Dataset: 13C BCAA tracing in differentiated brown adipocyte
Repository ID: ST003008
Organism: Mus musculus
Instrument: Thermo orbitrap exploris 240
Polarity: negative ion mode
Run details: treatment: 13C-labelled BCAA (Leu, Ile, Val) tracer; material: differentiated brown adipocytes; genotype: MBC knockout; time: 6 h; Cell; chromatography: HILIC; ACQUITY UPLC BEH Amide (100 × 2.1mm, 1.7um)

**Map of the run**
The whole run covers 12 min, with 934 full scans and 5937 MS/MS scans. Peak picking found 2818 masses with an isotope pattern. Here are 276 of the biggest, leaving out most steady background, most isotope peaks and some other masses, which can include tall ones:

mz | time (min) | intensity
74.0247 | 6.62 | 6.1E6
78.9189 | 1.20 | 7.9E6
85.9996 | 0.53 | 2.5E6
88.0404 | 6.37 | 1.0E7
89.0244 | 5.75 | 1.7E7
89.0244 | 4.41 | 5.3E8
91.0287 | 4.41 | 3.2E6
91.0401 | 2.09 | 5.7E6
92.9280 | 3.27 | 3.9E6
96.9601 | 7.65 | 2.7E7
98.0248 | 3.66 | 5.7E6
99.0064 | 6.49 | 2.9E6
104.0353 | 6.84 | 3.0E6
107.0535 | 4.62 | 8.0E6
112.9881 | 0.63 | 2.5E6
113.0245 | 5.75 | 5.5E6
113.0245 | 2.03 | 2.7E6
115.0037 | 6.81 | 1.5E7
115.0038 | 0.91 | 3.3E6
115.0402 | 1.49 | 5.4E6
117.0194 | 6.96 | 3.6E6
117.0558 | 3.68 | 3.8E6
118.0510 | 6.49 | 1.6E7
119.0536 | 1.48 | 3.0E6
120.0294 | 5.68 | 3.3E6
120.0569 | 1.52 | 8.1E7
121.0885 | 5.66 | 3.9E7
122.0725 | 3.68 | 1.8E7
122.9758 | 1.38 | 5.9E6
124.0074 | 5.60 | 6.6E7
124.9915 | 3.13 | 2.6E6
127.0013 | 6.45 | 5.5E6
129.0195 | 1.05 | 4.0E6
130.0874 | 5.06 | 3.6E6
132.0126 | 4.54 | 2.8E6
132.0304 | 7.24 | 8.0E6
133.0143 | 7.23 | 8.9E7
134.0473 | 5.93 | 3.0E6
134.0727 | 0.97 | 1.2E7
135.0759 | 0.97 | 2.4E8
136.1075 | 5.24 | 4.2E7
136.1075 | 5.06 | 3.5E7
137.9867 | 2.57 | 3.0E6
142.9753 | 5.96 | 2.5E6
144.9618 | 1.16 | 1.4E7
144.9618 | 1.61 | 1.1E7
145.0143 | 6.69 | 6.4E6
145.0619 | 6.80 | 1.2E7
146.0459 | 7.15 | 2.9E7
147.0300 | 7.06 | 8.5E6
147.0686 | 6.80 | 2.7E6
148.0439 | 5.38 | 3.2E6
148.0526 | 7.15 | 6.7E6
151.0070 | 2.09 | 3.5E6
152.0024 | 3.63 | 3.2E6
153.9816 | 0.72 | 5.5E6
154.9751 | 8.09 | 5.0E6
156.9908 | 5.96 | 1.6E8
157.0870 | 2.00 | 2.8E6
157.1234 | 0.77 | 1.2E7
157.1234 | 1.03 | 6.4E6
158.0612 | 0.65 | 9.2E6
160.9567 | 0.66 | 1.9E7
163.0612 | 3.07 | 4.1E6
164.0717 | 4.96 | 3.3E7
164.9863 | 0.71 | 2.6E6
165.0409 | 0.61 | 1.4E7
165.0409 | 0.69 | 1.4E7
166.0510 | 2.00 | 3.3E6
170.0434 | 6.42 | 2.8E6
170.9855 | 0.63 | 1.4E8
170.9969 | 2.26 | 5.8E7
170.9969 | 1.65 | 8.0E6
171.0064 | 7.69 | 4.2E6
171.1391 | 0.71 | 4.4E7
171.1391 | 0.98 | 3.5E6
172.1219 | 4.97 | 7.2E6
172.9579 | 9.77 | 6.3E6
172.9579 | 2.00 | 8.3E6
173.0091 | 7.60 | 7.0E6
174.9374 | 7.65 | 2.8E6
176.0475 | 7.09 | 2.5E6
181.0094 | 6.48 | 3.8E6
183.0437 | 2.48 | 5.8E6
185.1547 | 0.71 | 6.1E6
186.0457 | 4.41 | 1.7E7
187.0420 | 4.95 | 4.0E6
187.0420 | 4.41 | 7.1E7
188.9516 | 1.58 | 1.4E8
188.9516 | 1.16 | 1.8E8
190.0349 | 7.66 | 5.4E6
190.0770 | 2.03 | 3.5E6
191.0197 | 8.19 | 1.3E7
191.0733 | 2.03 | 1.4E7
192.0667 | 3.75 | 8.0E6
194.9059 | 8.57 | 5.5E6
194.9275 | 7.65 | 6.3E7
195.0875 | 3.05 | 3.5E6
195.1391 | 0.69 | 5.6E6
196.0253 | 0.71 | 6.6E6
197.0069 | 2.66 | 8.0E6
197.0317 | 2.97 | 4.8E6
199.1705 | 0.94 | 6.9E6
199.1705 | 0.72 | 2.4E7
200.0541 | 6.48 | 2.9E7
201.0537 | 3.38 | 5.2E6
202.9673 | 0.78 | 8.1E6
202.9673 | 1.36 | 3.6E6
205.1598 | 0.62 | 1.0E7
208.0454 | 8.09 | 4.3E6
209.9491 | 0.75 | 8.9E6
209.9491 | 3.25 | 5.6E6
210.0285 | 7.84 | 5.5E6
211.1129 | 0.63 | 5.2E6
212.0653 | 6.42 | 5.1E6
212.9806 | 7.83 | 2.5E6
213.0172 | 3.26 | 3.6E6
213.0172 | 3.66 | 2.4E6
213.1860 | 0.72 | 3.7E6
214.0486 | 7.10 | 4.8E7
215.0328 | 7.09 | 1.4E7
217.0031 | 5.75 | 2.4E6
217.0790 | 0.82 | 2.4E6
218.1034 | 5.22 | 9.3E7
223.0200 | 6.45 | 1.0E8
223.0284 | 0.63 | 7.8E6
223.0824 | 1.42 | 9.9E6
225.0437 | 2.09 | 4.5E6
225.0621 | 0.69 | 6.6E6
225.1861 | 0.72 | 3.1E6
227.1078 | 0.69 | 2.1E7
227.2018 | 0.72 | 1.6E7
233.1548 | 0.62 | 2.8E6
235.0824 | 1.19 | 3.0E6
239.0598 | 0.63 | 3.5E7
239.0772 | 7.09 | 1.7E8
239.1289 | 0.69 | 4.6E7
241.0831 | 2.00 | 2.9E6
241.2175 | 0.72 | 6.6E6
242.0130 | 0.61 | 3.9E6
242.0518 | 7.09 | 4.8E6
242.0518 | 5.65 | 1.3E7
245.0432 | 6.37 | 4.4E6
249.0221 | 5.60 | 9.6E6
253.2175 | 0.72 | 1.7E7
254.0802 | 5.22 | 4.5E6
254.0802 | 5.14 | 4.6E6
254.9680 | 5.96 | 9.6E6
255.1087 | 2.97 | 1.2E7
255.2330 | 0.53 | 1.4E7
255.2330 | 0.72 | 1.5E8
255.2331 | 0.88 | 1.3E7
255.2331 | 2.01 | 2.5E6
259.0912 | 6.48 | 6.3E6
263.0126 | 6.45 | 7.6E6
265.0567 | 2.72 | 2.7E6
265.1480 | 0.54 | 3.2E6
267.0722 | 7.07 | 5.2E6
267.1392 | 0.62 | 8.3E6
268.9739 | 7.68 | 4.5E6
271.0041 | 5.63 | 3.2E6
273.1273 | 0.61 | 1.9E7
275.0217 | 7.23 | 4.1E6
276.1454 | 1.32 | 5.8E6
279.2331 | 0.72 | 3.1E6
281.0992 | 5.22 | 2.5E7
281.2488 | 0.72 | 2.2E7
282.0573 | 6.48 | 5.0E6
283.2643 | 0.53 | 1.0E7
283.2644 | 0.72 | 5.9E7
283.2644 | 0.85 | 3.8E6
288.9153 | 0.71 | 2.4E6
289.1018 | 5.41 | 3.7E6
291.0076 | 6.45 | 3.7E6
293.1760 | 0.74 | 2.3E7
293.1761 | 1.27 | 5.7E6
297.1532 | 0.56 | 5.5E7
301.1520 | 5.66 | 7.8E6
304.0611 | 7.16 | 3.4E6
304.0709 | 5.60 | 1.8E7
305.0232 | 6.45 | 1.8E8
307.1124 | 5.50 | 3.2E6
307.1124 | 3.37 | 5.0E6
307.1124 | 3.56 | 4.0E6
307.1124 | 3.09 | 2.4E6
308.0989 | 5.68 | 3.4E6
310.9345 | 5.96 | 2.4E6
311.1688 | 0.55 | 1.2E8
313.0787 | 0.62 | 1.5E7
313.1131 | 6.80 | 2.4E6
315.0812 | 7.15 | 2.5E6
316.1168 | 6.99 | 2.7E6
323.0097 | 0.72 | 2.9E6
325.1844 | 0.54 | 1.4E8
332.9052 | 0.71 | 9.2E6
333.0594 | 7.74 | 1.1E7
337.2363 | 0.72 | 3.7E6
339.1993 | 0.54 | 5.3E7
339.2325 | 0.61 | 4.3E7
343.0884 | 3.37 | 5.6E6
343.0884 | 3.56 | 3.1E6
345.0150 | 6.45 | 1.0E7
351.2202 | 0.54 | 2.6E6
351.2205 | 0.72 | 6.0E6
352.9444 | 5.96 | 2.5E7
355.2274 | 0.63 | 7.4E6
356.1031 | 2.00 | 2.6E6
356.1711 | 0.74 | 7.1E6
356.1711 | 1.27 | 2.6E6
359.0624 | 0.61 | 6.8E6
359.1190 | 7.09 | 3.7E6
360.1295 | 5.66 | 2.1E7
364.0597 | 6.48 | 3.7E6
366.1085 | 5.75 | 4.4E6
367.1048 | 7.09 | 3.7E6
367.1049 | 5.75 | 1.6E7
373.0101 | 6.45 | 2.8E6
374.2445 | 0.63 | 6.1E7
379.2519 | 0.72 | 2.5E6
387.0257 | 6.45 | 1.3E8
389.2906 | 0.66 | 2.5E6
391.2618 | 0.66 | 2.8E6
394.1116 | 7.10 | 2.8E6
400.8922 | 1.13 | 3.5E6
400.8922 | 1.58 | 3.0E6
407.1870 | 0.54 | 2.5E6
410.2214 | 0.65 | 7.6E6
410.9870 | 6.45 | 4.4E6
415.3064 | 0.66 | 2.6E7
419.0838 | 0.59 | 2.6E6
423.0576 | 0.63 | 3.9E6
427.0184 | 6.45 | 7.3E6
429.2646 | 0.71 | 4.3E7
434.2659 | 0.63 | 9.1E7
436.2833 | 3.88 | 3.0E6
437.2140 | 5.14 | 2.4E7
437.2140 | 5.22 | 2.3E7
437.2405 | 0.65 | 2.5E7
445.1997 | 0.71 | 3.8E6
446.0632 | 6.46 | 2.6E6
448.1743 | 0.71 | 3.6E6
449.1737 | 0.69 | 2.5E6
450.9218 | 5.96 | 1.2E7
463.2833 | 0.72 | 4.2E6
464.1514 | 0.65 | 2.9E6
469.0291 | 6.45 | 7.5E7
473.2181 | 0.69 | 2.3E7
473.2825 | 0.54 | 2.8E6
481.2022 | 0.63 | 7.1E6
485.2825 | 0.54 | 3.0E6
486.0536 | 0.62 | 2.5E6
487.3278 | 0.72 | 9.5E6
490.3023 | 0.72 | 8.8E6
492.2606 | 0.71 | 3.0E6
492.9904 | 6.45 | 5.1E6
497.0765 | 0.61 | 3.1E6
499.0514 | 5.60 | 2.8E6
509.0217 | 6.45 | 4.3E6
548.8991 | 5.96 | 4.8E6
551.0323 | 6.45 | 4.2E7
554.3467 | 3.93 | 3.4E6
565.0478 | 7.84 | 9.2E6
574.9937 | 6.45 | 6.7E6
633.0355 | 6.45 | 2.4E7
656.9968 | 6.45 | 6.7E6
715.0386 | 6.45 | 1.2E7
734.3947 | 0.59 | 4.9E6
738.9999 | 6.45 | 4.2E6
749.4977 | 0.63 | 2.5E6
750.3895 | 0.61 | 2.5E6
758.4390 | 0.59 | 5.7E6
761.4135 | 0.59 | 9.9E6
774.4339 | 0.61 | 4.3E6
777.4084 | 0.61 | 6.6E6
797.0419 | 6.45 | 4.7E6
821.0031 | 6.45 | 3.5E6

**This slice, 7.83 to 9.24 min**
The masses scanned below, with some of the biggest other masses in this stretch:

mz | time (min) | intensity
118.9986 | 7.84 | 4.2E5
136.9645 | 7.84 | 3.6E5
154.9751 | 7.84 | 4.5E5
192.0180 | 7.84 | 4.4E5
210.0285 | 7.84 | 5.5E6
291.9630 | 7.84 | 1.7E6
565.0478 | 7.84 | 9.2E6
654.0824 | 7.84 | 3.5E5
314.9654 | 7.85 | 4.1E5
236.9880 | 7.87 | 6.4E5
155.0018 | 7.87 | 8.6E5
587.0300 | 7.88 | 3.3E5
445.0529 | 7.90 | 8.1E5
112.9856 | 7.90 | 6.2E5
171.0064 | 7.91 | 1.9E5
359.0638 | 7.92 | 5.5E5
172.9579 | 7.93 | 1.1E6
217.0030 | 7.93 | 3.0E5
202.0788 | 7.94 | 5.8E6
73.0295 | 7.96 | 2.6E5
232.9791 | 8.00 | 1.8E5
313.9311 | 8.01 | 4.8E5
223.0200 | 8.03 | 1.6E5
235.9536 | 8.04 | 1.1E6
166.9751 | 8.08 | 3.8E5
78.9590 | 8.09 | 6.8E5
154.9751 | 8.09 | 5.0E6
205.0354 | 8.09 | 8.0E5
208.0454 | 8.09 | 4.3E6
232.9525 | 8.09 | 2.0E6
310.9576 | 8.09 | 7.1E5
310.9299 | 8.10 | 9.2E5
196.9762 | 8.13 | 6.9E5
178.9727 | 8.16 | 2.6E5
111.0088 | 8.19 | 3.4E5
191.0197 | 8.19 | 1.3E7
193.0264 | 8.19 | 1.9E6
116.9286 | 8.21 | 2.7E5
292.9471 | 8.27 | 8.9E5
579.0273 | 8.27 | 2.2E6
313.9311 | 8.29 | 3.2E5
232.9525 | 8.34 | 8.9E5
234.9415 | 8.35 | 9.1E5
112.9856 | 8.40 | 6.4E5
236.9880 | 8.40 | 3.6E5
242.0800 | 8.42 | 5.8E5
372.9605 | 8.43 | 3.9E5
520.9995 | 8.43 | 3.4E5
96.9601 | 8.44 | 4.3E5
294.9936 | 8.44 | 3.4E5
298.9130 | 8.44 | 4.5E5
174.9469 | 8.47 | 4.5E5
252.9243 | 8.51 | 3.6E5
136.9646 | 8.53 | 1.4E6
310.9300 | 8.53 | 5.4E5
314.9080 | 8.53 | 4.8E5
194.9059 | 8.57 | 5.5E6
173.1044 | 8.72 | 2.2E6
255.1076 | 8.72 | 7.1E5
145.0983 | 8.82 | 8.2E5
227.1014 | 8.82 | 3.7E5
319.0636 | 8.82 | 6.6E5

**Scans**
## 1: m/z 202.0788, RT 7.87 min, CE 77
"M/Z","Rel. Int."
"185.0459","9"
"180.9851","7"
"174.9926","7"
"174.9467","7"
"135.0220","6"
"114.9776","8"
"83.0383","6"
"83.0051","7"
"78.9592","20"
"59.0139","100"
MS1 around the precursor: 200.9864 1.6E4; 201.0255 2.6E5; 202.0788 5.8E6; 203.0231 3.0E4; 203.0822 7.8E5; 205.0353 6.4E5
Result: The ion is C12H13NP-. Possibly formed in the source. Some main peaks are unassigned, so the spectrum may be mixed.

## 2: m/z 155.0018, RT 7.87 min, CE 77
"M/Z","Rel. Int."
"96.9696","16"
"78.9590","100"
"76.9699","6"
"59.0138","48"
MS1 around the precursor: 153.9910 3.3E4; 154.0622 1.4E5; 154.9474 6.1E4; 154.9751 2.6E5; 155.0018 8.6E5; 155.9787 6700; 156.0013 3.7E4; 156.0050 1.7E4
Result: Reads as inorganic or metal-containing ion. Confidence 0.80.

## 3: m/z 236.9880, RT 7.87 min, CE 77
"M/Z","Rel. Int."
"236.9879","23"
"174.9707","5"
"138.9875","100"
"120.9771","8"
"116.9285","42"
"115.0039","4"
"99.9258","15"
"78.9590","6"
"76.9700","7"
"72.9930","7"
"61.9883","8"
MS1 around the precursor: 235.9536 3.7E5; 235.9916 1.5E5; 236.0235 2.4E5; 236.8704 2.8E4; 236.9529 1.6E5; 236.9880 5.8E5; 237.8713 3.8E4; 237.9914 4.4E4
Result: Reads as inorganic or metal-containing ion. Confidence 0.80.

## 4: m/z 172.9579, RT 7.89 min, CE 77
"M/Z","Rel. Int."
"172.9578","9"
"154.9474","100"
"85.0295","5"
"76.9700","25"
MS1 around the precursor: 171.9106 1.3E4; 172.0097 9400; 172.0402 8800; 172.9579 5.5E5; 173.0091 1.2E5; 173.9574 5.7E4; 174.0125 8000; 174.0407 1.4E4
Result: Reads as inorganic or metal-containing ion. Confidence 0.80.

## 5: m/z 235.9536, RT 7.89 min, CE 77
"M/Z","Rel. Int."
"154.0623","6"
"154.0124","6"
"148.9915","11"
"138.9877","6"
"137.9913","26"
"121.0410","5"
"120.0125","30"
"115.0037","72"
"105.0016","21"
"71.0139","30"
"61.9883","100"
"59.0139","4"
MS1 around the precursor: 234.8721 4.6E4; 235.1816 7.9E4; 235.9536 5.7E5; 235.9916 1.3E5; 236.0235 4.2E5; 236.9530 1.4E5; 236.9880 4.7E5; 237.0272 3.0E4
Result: Unknown. The spectrum may be mixed.

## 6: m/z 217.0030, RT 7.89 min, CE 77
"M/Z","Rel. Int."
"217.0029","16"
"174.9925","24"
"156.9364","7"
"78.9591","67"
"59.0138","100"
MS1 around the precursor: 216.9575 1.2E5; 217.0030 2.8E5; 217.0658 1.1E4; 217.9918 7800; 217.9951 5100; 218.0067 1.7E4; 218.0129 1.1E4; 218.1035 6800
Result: Losses from the precursor: C2H2O to 174.9925. By mass alone: 59.0138 C2H3O2-.

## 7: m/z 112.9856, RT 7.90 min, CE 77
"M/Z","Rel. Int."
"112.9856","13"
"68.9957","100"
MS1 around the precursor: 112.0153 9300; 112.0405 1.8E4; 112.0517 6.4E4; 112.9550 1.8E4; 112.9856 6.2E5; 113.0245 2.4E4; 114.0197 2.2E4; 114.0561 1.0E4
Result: Likely Trifluoroacetic acid, O=C(O)C(F)(F)F (C2HF3O2, [M-H]-). Confidence 0.82.
Assigned peaks: 68.9957 CF3-; 112.9856 C2F3O2- precursor
Ranked candidates for C2HF3O2 [M-H]-: 82% Trifluoroacetic acid, O=C(O)C(F)(F)F; 18% other

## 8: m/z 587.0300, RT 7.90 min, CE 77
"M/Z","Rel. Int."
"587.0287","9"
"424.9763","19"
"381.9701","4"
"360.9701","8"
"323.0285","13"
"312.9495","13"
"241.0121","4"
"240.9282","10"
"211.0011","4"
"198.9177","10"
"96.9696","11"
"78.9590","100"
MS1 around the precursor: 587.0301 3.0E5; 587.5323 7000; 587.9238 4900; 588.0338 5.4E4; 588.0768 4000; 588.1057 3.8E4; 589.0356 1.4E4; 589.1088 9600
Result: Likely Uridine diphosphate glucose, O=c1nc(O)ccn1C1OC(COP(=O)(O)OP(=O)(O)OC2OC(CO)C(O)C(O)C2O)C(O)C1O or a close isomer (C15H24N2O17P2, [M+Na-2H]-). Another ion of the same compound would help confirm this. Confidence 0.83.
Assigned peaks: 78.9590 O3P-; 96.9696 H2O4P-; 240.9282 C2H4NaO8P2-; 312.9495 C5H8NaO10P2-; 587.0287 C15H22N2NaO17P2- precursor

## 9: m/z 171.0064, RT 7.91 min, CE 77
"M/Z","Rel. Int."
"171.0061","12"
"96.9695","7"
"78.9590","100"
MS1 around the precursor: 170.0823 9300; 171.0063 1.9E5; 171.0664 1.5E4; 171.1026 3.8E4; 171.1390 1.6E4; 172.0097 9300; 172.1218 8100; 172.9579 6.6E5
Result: [M-H]- of C3H9O6P; best candidate, uncertain: Glycerol 3-phosphate, O=P(O)(O)OCC(O)CO. Confidence 0.52.
Assigned peaks: 78.9590 O3P-; 96.9695 H2O4P-; 171.0061 C3H8O6P- precursor
Ranked candidates for C3H9O6P [M-H]-: 52% Glycerol 3-phosphate, O=P(O)(O)OCC(O)CO; 11% Glycerol 2-phosphate, O=P(O)(O)OC(CO)CO; 3% 1,1-dihydroxypropan-2-yl dihydrogen phosphate, CC(OP(=O)(O)O)C(O)O; 34% other

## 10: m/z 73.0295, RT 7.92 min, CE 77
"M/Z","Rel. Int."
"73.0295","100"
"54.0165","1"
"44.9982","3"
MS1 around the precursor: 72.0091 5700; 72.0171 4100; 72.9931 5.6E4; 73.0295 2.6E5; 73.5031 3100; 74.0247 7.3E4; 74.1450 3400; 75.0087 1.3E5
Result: The ion is C3H5O2-. A better scan would help confirm this. Confidence 0.98.
Assigned peaks: 44.9982 CHO2-; 73.0295 C3H5O2- precursor
Ranked candidates for C3H6O2 [M-H]-: 10% propionate, CCC(=O)O; 4% Hydroxyacetone, CC(=O)CO; 3% Methyl acetate, COC(C)=O; 83% other

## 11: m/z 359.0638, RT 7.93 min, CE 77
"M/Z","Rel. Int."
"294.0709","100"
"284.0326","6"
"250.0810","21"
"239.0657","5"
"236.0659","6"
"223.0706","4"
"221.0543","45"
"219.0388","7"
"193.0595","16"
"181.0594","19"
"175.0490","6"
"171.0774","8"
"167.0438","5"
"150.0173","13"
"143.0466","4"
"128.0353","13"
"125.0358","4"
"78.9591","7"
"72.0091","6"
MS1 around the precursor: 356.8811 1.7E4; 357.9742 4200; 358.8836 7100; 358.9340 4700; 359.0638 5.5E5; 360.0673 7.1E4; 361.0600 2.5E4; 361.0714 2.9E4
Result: By mass alone: 171.0774 C7H11N2O3-, 128.0353 C5H6NO3-, 72.0091 C2H2NO2-.

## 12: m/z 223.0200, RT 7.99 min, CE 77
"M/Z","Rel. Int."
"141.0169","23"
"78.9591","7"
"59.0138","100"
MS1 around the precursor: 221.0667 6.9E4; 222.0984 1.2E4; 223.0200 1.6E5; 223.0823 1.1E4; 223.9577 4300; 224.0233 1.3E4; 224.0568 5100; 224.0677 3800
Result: Reads as salt cluster ion (C6H9O6Na2-). Confidence 0.97.

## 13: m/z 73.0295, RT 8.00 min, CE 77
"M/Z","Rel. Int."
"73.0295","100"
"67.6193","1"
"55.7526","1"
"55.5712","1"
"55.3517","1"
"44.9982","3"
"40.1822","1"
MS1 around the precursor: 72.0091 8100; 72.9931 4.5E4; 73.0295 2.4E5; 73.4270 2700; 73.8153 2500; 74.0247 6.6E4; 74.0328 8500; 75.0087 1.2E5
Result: The ion is C3H5O2-. A better scan would help confirm this.

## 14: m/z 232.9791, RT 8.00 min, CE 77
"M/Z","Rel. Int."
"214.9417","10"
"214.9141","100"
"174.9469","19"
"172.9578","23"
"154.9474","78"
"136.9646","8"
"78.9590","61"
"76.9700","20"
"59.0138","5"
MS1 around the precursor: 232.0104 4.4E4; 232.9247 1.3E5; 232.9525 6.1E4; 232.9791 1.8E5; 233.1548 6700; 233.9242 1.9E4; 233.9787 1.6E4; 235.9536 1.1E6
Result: Reads as inorganic or metal-containing ion. Confidence 0.80. The spectrum may be mixed.

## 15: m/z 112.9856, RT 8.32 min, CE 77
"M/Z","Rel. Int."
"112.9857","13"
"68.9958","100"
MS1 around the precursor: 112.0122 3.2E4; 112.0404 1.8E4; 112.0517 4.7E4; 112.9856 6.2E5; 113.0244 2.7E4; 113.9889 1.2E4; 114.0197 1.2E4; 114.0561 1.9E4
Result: Likely Trifluoroacetic acid, O=C(O)C(F)(F)F (C2HF3O2, [M-H]-). Confidence 0.81.
Assigned peaks: 68.9958 CF3-; 112.9857 C2F3O2- precursor
Ranked candidates for C2HF3O2 [M-H]-: 81% Trifluoroacetic acid, O=C(O)C(F)(F)F; 19% other

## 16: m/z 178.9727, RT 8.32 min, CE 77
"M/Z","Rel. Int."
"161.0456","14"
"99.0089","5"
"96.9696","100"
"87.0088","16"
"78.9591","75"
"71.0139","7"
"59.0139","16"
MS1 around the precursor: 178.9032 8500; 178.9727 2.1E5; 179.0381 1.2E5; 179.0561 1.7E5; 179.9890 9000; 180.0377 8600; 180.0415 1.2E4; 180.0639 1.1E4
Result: Reads as salt cluster ion (C2H5O6PNa-). Confidence 0.95. The spectrum may be mixed.

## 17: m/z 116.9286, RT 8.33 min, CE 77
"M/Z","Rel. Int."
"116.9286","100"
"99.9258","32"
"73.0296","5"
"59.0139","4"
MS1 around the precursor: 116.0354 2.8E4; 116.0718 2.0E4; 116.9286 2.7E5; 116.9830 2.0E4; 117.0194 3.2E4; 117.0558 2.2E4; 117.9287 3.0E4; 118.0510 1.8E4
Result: Unassigned.

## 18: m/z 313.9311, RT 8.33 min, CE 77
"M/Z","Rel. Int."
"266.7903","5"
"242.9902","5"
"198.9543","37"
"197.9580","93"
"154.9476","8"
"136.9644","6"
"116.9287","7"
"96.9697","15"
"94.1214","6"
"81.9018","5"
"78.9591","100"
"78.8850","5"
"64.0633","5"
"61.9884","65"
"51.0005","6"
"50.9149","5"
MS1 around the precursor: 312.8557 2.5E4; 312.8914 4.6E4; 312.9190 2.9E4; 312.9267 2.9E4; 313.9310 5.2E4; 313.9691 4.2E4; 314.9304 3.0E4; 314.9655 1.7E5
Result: Reads as inorganic or metal-containing ion. Confidence 0.80.

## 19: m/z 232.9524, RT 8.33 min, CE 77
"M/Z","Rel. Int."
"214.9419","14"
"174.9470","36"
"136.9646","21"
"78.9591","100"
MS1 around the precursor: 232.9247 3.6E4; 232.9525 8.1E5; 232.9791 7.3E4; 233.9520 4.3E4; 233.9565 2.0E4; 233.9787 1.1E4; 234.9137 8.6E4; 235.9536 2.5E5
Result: Reads as inorganic or metal-containing ion. Confidence 0.80.

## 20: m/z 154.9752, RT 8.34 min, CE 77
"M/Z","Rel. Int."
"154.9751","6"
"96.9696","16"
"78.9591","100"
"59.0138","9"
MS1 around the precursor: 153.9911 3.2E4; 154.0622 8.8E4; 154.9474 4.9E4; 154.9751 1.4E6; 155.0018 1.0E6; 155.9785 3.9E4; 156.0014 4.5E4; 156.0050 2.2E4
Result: Likely 2-Phosphoglycolic Acid, O=C(O)COP(=O)(O)O (C2H5O6P, [M-H]-). Confidence 0.82.
Assigned peaks: 59.0138 C2H3O2- acetate or sugar cross-ring ion; 78.9591 O3P- metaphosphate; 96.9696 H2O4P- dihydrogen phosphate; 154.9751 C2H4O6P- precursor
Ranked candidates for C2H5O6P [M-H]-: 82% 2-Phosphoglycolic Acid, O=C(O)COP(=O)(O)O; 18% other

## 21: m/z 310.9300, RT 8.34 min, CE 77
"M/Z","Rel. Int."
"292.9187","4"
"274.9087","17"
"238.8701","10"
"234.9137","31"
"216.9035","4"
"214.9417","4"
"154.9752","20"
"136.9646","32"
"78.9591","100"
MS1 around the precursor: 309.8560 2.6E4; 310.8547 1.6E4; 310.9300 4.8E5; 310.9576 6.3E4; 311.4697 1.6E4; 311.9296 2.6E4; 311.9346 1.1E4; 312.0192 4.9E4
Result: Reads as inorganic or metal-containing ion. Confidence 0.80.

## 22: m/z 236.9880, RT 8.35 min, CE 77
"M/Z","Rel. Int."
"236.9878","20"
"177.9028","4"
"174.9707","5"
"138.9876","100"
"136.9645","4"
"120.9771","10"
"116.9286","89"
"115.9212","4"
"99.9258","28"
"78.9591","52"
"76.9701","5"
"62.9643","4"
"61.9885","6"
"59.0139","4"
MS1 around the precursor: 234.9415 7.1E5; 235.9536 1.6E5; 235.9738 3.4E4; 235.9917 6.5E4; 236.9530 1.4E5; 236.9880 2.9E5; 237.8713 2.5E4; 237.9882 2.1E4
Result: Reads as inorganic or metal-containing ion. Confidence 0.80.

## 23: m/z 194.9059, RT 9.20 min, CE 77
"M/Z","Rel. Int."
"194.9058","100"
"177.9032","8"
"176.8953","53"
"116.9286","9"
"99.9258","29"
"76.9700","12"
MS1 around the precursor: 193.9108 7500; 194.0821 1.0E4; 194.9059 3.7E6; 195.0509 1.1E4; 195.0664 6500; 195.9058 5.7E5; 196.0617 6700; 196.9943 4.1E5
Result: Reads as inorganic or metal-containing ion. Confidence 0.80.

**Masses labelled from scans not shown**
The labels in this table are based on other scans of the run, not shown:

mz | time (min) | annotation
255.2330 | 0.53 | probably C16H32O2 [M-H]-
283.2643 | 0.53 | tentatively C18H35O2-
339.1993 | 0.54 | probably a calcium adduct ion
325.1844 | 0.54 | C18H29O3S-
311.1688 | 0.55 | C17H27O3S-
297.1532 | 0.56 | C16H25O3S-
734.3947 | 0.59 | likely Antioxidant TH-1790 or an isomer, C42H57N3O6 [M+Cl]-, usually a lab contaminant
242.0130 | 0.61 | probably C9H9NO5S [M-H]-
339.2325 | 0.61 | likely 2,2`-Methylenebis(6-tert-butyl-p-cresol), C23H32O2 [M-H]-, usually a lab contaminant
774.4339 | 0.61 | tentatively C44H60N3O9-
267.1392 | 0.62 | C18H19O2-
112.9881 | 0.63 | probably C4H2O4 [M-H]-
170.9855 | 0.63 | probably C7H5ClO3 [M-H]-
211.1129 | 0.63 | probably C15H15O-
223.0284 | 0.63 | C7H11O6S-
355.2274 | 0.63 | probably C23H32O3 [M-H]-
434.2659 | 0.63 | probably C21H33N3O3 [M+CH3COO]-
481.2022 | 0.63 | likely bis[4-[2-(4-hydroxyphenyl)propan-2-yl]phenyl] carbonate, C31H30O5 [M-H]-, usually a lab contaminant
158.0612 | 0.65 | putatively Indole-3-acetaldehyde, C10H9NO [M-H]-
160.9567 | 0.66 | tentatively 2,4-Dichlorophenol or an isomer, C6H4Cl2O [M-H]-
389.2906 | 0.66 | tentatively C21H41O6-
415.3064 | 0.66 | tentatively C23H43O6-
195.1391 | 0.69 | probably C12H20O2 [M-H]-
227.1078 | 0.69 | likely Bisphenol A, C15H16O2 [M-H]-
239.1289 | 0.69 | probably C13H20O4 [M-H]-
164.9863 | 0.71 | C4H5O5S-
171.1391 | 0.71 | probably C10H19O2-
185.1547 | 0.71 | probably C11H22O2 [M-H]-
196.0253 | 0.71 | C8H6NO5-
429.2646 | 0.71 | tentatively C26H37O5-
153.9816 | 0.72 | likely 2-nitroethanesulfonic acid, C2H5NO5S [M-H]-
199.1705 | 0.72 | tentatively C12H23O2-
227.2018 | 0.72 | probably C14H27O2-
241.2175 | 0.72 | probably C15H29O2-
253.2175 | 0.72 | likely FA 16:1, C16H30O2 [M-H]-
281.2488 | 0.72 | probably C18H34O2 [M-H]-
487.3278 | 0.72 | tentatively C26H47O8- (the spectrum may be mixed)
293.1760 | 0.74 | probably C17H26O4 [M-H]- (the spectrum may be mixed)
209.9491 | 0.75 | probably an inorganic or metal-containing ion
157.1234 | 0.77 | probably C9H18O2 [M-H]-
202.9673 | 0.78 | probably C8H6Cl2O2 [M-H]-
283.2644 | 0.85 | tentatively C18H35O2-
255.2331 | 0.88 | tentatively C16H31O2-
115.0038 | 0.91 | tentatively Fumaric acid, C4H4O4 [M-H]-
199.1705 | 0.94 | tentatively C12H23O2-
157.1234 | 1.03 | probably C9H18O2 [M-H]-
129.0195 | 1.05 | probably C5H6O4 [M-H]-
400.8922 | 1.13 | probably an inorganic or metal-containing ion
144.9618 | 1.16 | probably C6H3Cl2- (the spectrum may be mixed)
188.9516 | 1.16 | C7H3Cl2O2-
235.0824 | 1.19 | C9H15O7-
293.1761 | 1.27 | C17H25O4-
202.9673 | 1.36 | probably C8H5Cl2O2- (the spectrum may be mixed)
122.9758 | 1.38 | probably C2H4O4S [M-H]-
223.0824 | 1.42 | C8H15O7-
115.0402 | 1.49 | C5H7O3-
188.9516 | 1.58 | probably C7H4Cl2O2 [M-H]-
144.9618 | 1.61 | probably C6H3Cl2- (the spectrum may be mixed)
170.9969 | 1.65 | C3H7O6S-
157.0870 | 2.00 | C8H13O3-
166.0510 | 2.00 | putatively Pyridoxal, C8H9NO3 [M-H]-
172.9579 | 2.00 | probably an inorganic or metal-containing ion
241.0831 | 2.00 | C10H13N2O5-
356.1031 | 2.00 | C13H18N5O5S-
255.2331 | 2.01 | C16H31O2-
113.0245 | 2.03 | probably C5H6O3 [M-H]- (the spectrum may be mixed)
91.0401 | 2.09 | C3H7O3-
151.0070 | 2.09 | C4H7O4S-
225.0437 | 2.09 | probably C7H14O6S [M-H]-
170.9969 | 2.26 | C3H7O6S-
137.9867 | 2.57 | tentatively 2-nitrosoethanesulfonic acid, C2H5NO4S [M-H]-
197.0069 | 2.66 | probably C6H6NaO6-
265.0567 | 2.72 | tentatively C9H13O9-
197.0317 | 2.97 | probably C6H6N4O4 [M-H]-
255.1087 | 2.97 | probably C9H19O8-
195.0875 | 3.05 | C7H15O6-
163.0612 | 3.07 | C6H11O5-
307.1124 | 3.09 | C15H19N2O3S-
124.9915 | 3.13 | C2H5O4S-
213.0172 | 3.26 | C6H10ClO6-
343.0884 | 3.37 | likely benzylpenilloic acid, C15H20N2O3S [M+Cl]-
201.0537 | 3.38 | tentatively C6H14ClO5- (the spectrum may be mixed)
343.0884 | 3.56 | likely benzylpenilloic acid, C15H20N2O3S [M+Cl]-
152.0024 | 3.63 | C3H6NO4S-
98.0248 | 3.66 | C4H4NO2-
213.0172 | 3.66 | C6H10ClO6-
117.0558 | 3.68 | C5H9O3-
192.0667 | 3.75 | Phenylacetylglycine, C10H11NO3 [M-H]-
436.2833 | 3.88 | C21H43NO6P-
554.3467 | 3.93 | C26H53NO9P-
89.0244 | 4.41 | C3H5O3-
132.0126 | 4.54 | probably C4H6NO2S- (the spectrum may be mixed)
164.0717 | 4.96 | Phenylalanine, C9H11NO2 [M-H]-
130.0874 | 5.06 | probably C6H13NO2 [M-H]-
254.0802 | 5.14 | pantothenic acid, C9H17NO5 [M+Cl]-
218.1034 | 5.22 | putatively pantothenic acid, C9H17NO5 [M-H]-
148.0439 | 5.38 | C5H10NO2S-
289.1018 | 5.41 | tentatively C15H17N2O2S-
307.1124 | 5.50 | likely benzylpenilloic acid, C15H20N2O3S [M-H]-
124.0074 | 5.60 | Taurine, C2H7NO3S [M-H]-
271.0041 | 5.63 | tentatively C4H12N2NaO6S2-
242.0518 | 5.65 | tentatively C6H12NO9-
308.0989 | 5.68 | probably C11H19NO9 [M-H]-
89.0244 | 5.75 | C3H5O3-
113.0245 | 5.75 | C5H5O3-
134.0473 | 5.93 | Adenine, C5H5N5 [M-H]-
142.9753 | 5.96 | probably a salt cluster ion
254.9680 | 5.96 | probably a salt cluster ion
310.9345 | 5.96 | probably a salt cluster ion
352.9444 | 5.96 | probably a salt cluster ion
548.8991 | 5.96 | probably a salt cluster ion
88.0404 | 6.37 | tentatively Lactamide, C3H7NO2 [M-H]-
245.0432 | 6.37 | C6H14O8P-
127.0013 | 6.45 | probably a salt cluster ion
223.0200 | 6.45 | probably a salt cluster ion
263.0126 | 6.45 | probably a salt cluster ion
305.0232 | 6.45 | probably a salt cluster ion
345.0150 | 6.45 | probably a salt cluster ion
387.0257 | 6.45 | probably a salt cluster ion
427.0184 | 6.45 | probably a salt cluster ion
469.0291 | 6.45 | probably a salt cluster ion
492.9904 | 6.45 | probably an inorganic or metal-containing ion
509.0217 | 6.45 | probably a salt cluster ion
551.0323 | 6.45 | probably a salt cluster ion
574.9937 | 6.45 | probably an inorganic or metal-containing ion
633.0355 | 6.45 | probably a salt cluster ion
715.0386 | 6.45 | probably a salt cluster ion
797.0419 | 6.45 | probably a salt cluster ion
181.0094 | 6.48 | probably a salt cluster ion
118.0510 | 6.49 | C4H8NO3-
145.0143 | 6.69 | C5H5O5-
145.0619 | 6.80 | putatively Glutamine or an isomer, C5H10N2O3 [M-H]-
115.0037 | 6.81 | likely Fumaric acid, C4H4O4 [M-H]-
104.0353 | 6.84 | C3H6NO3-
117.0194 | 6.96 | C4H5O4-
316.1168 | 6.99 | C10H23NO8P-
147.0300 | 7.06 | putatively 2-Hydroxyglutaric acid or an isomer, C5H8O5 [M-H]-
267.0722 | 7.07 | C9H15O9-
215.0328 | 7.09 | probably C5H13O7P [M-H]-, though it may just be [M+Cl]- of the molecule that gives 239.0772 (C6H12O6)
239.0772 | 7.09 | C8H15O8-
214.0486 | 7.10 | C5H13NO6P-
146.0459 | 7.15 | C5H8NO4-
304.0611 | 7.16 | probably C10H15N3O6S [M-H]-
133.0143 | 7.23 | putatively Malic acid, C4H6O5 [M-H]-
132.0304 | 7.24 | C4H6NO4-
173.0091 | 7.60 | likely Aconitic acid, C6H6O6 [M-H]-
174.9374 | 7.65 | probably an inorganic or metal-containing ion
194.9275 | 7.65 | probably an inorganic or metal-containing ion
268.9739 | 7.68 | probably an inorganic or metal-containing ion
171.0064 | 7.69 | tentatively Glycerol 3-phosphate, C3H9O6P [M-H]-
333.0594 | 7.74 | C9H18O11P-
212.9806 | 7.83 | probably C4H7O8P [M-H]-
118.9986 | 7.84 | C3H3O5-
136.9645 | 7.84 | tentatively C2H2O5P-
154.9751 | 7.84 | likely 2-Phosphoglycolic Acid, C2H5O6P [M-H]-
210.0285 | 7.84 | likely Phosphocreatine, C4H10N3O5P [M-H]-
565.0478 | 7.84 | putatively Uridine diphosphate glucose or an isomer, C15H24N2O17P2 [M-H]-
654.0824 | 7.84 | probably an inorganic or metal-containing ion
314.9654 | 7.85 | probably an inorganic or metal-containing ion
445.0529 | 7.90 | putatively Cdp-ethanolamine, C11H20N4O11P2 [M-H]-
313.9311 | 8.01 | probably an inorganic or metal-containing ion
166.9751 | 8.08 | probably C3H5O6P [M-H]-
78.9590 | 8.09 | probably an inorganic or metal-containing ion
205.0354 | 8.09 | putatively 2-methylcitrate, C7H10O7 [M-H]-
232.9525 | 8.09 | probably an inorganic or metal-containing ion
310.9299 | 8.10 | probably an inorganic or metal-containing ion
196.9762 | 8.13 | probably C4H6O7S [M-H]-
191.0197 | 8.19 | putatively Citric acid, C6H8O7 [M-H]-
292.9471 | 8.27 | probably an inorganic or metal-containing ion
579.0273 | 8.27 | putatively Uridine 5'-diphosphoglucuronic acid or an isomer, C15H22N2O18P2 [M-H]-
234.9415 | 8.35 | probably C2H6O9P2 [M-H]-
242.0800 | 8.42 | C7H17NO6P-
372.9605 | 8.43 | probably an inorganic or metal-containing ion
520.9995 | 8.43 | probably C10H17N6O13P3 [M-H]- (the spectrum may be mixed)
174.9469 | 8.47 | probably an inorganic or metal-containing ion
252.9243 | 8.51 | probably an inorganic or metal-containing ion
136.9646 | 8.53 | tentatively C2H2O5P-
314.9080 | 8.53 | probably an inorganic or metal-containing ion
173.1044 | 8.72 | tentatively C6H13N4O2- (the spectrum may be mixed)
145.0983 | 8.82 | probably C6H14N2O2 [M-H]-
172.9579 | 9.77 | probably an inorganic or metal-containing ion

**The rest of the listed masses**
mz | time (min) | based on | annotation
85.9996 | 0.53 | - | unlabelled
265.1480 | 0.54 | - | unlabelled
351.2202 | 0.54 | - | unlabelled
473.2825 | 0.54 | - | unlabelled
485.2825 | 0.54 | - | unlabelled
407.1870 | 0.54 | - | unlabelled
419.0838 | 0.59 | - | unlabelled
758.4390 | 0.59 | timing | probably [M+CH3COO]- of the molecule that gives 734.3947 (likely Antioxidant TH-1790 or an isomer), usually a lab contaminant
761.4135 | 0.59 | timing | probably [M+NO3]- of the molecule that gives 734.3947 (likely Antioxidant TH-1790 or an isomer), usually a lab contaminant
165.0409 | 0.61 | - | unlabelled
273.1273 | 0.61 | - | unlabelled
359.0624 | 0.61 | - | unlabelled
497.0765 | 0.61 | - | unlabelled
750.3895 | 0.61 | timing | probably [M+Cl]- of the molecule that gives 774.4339 (tentatively C42H57N3O7)
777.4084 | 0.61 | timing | probably [M+NO3]- of the molecule that gives 774.4339 (tentatively C42H57N3O7)
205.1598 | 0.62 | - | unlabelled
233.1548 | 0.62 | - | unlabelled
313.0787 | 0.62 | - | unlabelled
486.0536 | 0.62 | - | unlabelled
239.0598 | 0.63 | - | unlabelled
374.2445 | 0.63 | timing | probably [M-H]- of the molecule that gives 434.2659 (C21H33N3O3)
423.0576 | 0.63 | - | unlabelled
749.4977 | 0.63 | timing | probably [2M-H]- of the molecule that gives 434.2659 (C21H33N3O3)
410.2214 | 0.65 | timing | probably [M+Cl]- of the molecule that gives 434.2659 (C21H33N3O3)
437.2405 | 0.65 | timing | probably [M+NO3]- of the molecule that gives 434.2659 (C21H33N3O3)
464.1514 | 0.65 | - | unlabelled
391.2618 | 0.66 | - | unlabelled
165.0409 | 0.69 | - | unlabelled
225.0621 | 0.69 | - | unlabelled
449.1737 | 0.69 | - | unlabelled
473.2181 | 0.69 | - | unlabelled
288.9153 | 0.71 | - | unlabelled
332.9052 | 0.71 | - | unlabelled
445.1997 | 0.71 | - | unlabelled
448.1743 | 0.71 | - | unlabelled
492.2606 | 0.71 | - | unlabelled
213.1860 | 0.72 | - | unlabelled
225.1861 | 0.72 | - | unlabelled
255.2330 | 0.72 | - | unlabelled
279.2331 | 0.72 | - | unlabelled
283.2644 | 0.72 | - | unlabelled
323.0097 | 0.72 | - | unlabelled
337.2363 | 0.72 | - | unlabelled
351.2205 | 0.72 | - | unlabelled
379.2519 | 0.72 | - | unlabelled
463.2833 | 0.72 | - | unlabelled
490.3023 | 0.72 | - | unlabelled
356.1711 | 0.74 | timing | probably [M+NO3]- of the molecule that gives 293.1760 (C17H26O4)
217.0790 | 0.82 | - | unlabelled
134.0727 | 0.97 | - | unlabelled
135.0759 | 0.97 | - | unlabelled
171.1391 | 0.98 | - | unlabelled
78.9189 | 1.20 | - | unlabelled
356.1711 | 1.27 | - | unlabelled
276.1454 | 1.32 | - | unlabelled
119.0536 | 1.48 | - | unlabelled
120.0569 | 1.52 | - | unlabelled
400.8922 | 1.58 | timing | probably [2M+Na-2H]- of the molecule that gives 188.9516 (C7H4Cl2O2)
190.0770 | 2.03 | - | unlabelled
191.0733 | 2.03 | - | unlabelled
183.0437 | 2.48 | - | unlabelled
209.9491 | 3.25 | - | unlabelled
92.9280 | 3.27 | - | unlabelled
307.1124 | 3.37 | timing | probably [M-H]- of the molecule that gives 343.0884 (likely benzylpenilloic acid)
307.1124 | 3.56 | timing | probably [M-H]- of the molecule that gives 343.0884 (likely benzylpenilloic acid)
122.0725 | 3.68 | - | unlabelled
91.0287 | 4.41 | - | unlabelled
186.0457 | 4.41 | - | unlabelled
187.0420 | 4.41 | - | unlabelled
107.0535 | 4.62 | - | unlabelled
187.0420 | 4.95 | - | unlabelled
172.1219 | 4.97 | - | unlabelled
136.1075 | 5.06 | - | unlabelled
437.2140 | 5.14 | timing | probably [2M-H]- of the molecule that gives 254.0802 (pantothenic acid)
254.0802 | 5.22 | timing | probably [M+Cl]- of the molecule that gives 218.1034 (putatively pantothenic acid)
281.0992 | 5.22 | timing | probably [M+NO3]- of the molecule that gives 218.1034 (putatively pantothenic acid)
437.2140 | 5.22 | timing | probably [2M-H]- of the molecule that gives 218.1034 (putatively pantothenic acid)
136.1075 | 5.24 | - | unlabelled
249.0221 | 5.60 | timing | probably [2M-H]- of the molecule that gives 124.0074 (Taurine)
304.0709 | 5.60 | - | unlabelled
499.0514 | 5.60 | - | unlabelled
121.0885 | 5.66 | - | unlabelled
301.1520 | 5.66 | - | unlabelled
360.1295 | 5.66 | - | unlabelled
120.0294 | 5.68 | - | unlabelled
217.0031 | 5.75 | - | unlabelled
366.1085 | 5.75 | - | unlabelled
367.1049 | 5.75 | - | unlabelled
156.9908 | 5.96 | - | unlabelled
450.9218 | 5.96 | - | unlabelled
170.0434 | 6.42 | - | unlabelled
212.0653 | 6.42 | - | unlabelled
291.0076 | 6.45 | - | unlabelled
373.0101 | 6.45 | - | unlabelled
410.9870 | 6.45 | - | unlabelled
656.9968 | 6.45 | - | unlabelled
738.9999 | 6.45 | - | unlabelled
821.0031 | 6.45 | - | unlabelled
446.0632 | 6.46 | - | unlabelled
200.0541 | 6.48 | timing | probably [M-H+CH3COONa]- of the molecule that gives 118.0510 (C4H9NO3)
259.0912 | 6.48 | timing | probably [2M+Na-2H]- of the molecule that gives 118.0510 (C4H9NO3)
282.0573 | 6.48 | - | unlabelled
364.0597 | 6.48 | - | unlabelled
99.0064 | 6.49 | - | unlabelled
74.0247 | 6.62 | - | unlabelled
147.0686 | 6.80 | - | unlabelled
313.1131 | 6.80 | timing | probably [2M+Na-2H]- of the molecule that gives 145.0619 (putatively Glutamine or an isomer)
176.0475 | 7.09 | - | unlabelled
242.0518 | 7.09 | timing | probably [M+NO3]- of the molecule that gives 239.0772 (C6H12O6)
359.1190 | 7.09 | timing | probably [2M-H]- of the molecule that gives 239.0772 (C6H12O6)
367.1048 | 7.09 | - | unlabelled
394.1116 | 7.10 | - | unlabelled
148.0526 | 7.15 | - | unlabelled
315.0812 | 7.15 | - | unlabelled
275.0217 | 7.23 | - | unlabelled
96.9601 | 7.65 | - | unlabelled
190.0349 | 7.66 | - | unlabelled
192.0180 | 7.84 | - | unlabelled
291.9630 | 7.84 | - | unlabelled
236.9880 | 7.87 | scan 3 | probably an inorganic or metal-containing ion
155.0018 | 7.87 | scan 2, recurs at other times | probably an inorganic or metal-containing ion (perhaps background, or a peak's tail)
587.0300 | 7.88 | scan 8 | likely Uridine diphosphate glucose or an isomer, C15H24N2O17P2 [M+Na-2H]-
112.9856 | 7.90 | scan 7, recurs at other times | likely Trifluoroacetic acid, C2HF3O2 [M-H]-, usually a lab contaminant (perhaps background, or a peak's tail)
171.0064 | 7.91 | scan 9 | tentatively Glycerol 3-phosphate, C3H9O6P [M-H]-
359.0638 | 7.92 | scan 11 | unlabelled
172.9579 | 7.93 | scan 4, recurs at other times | probably an inorganic or metal-containing ion (perhaps background, or a peak's tail)
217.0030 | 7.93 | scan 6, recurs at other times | unlabelled (perhaps background, or a peak's tail)
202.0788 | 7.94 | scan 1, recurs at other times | probably C12H13NP- (the spectrum may be mixed) (perhaps background, or a peak's tail)
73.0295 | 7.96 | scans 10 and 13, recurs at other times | probably C3H5O2- (perhaps background, or a peak's tail)
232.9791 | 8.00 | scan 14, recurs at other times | probably an inorganic or metal-containing ion (perhaps background, or a peak's tail)
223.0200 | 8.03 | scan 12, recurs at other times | probably a salt cluster ion (perhaps background, or a peak's tail)
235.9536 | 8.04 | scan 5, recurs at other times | unlabelled (perhaps background, or a peak's tail)
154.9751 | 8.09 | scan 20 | likely 2-Phosphoglycolic Acid, C2H5O6P [M-H]-
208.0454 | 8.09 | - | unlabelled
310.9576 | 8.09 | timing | probably [2M-H]- of the molecule that gives 154.9751 (likely 2-Phosphoglycolic Acid)
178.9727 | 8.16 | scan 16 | probably a salt cluster ion
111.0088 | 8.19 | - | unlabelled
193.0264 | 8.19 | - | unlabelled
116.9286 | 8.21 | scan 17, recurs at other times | unlabelled (perhaps background, or a peak's tail)
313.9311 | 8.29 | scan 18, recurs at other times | probably an inorganic or metal-containing ion (perhaps background, or a peak's tail)
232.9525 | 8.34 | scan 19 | probably an inorganic or metal-containing ion
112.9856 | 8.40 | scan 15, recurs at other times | likely Trifluoroacetic acid, C2HF3O2 [M-H]-, usually a lab contaminant (perhaps background, or a peak's tail)
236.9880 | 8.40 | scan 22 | probably an inorganic or metal-containing ion
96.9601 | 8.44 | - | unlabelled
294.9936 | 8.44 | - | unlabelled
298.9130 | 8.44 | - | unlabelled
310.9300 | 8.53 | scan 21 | probably an inorganic or metal-containing ion
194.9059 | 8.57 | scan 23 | probably an inorganic or metal-containing ion
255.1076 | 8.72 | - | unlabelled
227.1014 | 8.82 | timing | probably [M-H+CH3COONa]- of the molecule that gives 145.0983 (C6H14N2O2)
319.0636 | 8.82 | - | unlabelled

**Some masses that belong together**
- At 0.59 min, 3 masses probably come from one molecule, likely Antioxidant TH-1790 or an isomer (C42H57N3O6), usually a lab contaminant: 734.3947 [M+Cl]-, 758.4390 [M+CH3COO]- and 761.4135 [M+NO3]-.
- At 0.61 min, 3 masses probably come from one molecule, C42H57N3O7: 774.4339 [M+CH3COO]-, 750.3895 [M+Cl]- and 777.4084 [M+NO3]-.
- At 0.63 min, 5 masses probably come from one molecule, C21H33N3O3: 434.2659 [M+CH3COO]-, 374.2445 [M-H]-, 410.2214 [M+Cl]-, 437.2405 [M+NO3]- and 749.4977 [2M-H]-.
- At 0.74 min, 2 masses probably come from one molecule, C17H26O4: 293.1760 [M-H]- and 356.1711 [M+NO3]-.
- At 1.58 min, 2 masses probably come from one molecule, C7H4Cl2O2: 188.9516 [M-H]- and 400.8922 [2M+Na-2H]-.
- At 3.37 min, 2 masses probably come from one molecule, likely benzylpenilloic acid (C15H20N2O3S): 343.0884 [M+Cl]- and 307.1124 [M-H]-.
- At 3.56 min, 2 masses probably come from one molecule, likely benzylpenilloic acid (C15H20N2O3S): 343.0884 [M+Cl]- and 307.1124 [M-H]-.
- At 5.14 min, 2 masses probably come from one molecule, pantothenic acid (C9H17NO5): 254.0802 [M+Cl]- and 437.2140 [2M-H]-.
- At 5.22 min, 4 masses probably come from one molecule, putatively pantothenic acid (C9H17NO5): 218.1034 [M-H]-, 254.0802 [M+Cl]-, 281.0992 [M+NO3]- and 437.2140 [2M-H]-.
- At 5.60 min, 2 masses probably come from one molecule, Taurine (C2H7NO3S): 124.0074 [M-H]- and 249.0221 [2M-H]-.
- At 6.49 min, 3 masses probably come from one molecule, C4H9NO3: 118.0510 [M-H]-, 200.0541 [M-H+CH3COONa]- and 259.0912 [2M+Na-2H]-.
- At 6.80 min, 2 masses probably come from one molecule, putatively Glutamine or an isomer (C5H10N2O3): 145.0619 [M-H]- and 313.1131 [2M+Na-2H]-.
- At 7.09 min, 3 masses probably come from one molecule, C6H12O6: 239.0772 [M+CH3COO]-, 242.0518 [M+NO3]- and 359.1190 [2M-H]-.
- At 8.09 min, 2 masses probably come from one molecule, likely 2-Phosphoglycolic Acid (C2H5O6P): 154.9751 [M-H]- and 310.9576 [2M-H]-.
- At 8.82 min, 2 masses probably come from one molecule, C6H14N2O2: 145.0983 [M-H]- and 227.1014 [M-H+CH3COONa]-.